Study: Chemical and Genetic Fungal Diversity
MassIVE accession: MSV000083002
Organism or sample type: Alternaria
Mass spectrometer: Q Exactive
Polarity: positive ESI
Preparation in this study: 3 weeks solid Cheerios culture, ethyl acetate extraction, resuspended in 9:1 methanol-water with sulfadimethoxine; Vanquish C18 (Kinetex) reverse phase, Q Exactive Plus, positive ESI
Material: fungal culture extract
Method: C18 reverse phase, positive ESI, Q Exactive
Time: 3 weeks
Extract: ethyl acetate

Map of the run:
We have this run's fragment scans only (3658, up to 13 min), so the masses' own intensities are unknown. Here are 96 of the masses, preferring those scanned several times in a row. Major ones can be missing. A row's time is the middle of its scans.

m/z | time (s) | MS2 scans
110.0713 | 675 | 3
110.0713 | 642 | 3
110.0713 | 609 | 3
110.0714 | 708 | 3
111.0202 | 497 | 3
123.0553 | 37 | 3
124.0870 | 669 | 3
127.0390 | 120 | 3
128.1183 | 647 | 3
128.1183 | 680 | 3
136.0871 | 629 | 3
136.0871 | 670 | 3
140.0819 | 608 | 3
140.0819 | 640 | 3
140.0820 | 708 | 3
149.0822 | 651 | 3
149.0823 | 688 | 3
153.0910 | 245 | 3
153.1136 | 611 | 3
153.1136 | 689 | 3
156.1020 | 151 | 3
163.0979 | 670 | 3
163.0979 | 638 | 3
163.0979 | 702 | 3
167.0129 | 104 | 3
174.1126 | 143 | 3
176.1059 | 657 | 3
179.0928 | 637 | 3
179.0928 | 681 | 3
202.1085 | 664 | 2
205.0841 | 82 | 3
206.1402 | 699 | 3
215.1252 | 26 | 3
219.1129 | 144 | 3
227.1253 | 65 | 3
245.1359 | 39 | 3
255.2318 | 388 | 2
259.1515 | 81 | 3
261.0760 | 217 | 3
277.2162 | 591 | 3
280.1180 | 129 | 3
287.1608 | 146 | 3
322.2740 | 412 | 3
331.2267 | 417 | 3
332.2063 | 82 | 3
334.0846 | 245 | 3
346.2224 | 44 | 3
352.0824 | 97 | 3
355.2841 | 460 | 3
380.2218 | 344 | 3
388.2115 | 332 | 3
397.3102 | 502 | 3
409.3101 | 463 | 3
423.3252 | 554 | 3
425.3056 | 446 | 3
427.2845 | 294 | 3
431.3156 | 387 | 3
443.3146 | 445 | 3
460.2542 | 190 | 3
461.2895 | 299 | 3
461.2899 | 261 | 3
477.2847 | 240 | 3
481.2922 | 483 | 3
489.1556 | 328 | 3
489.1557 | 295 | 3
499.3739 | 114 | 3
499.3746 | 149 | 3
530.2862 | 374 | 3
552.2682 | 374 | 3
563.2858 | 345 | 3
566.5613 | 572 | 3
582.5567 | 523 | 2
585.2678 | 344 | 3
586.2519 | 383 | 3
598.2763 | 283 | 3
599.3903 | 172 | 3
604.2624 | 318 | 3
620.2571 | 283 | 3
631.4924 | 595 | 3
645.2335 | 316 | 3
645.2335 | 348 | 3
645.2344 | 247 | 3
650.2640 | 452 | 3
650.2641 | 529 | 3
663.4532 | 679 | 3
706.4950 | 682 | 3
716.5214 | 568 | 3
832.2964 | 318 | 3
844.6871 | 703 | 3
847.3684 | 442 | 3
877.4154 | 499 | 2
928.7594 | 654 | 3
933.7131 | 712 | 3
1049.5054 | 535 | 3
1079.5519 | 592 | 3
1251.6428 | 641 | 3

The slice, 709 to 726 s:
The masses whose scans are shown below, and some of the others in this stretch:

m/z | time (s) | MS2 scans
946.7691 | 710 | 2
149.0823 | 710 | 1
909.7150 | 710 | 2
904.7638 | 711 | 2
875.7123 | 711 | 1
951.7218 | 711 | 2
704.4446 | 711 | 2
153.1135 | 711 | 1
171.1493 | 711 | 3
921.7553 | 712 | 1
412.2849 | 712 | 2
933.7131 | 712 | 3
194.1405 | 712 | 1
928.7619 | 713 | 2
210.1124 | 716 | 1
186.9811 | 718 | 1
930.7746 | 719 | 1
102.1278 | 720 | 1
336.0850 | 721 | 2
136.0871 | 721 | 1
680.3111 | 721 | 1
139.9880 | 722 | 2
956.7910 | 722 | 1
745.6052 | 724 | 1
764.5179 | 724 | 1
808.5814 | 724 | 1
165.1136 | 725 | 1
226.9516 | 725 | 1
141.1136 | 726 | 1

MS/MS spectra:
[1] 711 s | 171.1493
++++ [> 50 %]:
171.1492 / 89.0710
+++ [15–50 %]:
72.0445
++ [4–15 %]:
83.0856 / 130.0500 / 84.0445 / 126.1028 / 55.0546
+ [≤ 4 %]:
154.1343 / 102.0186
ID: Ion C9H19N2O+, likely [M+H]+ of C9H18N2O; structure open. (p = 0.88).
Assigned peaks: 171.1492 C9H19N2O+ precursor; 89.0710 C3H9N2O+ (C6H10 lost); 84.0445 C4H6NO+ (C5H13N lost); 83.0856 C6H11+ (C3H8N2O lost); 72.0445 C3H6NO+ (C6H13N lost); 55.0546 C4H7+
Structure candidates for C9H18N2O [M+H]+, most likely first: 3-Cyclohexyl-1,1-dimethylurea, CN(C)C(=O)NC1CCCCC1: 24%; something else: 76%

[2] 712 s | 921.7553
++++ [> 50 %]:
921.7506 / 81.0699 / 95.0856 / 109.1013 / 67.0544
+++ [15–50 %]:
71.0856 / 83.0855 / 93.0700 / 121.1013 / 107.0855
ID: Tentative composition C57H102NaO7+. Another ion of the same compound would help confirm this. (p = 0.82).
Assigned peaks: 921.7506 C57H102NaO7+ precursor; 121.1013 C9H13+; 109.1013 C8H13+; 107.0855 C8H11+; 95.0856 C7H11+; 93.0700 C7H9+; 83.0855 C6H11+; 81.0699 C6H9+; 71.0856 C5H11+; 67.0544 C5H7+

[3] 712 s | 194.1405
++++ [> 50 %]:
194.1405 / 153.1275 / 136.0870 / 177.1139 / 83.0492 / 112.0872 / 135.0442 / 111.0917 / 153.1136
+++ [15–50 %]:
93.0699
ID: Tentative composition C9H16N5+. This scan alone may not settle the call. (p = 0.82).
Assigned peaks: 194.1405 C9H16N5+ precursor; 153.1136 C7H13N4+ (C2H3N lost); 136.0870 C7H10N3+ (C2H6N2 lost); 112.0872 C5H10N3+ (C4H6N2 lost); 111.0917 C6H11N2+ (C3H5N3 lost)

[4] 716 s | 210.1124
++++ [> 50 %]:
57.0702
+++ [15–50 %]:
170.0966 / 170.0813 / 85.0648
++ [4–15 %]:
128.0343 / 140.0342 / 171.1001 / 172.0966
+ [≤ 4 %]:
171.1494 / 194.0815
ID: Tentative composition C11H16NO3+. (p = 0.64).
Assigned peaks: 172.0966 C8H14NO3+ (C3H2 lost); 170.0813 C8H12NO3+ (C3H4 lost); 140.0342 C6H6NO3+ (C5H10 lost); 128.0343 C5H6NO3+ (C6H10 lost); 85.0648 C5H9O+; 57.0702 C4H9+

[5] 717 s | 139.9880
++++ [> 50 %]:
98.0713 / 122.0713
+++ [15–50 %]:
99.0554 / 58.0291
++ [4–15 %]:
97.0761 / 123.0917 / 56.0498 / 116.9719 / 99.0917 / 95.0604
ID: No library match. No formula scored well.

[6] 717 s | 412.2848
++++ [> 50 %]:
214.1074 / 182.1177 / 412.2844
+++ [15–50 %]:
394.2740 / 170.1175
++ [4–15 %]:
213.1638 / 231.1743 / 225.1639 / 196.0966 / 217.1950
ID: Ion formula C26H38NO3+; adduct and structure open. (p = 0.99).
Assigned peaks: 412.2844 C26H38NO3+ precursor; 394.2740 C26H36NO2+ (H2O lost); 231.1743 C16H23O+; 225.1639 C17H21+; 217.1950 C16H25+; 213.1638 C16H21+; 196.0966 C10H14NO3+; 182.1177 C10H16NO2+; 170.1175 C9H16NO2+

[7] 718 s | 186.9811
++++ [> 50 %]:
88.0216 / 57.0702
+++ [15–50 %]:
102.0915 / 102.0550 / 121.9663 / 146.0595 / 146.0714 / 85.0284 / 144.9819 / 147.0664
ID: Reads as inorganic or metal-containing ion. This scan alone may not settle the call. (p = 0.78)

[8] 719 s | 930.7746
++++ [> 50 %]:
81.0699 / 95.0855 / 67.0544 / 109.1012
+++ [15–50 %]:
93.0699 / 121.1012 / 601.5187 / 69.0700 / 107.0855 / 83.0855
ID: Ion C57H104NO8+, likely [M+NH4]+ of C57H100O8; structure open. (p = 0.87).
Assigned peaks: 601.5187 C39H69O4+; 121.1012 C9H13+; 109.1012 C8H13+; 107.0855 C8H11+; 95.0855 C7H11+; 93.0699 C7H9+; 83.0855 C6H11+; 81.0699 C6H9+; 69.0700 C5H9+; 67.0544 C5H7+

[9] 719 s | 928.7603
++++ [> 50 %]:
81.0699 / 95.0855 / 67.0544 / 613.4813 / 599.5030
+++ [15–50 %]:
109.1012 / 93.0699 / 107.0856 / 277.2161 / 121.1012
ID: Tentative composition C57H102NO8+.
Assigned peaks: 613.4813 C39H65O5+; 599.5030 C39H67O4+; 277.2161 C18H29O2+; 121.1012 C9H13+; 109.1012 C8H13+; 107.0856 C8H11+; 95.0855 C7H11+; 93.0699 C7H9+; 81.0699 C6H9+; 67.0544 C5H7+

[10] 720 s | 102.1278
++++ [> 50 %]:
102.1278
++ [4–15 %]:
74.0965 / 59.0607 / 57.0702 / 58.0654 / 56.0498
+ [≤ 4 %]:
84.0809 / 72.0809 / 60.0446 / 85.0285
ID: Tentatively Triethylamine, CCN(CC)CC (C6H15N, [M+H]+). (p = 0.61). Class: Organonitrogen compounds.
Assigned peaks: 102.1278 C6H16N+ precursor; 74.0965 C4H12N+ (C2H4 lost); 72.0809 C4H10N+ (C2H6 lost); 58.0654 C3H8N+ (C3H8 lost); 57.0702 C4H9+ (C2H7N lost)
Structure candidates for C6H15N [M+H]+, most likely first: Triethylamine, CCN(CC)CC: 61%; N,N-dimethylbutylamine, CCCCN(C)C: 4%; hexylamine, CCCCCCN: 3%; something else: 32%

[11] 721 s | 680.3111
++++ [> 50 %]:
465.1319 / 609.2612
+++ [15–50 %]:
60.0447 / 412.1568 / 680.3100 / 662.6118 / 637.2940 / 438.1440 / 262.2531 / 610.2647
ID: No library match. No formula scored well. Low-mass fragments fit 60.0447 C2H6NO+.

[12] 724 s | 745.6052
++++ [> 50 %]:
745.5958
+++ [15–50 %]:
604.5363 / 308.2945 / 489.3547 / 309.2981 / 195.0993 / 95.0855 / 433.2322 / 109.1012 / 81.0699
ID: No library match. No formula scored well. Low-mass fragments fit 109.1012 C8H13+, 95.0855 C7H11+, 81.0699 C6H9+.

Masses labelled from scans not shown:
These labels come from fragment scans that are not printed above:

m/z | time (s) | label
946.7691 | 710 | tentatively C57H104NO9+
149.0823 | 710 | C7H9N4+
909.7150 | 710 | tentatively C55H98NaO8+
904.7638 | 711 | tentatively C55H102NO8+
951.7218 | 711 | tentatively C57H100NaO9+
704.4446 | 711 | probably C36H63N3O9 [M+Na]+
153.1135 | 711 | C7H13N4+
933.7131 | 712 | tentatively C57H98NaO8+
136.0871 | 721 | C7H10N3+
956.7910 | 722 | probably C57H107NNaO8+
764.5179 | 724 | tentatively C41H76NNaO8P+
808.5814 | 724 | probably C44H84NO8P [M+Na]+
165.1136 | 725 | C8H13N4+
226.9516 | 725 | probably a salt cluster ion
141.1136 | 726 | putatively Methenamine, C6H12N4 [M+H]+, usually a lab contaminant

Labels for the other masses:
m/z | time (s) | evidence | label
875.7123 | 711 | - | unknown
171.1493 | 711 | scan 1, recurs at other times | probably C9H18N2O [M+H]+ (perhaps background, or a peak's tail)
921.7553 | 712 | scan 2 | tentatively C57H102NaO7+
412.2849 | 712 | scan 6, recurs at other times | C26H38NO3+ (perhaps background, or a peak's tail)
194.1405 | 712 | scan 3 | tentatively C9H16N5+
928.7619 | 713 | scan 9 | tentatively C57H102NO8+
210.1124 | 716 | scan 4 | tentatively C11H16NO3+
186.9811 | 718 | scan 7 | probably an inorganic or metal-containing ion
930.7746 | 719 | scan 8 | probably C57H100O8 [M+NH4]+
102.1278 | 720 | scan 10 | tentatively Triethylamine, C6H15N [M+H]+, usually a lab contaminant
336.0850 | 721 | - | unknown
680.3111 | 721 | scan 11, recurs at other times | unknown (perhaps background, or a peak's tail)
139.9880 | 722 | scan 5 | unknown
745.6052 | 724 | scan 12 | unknown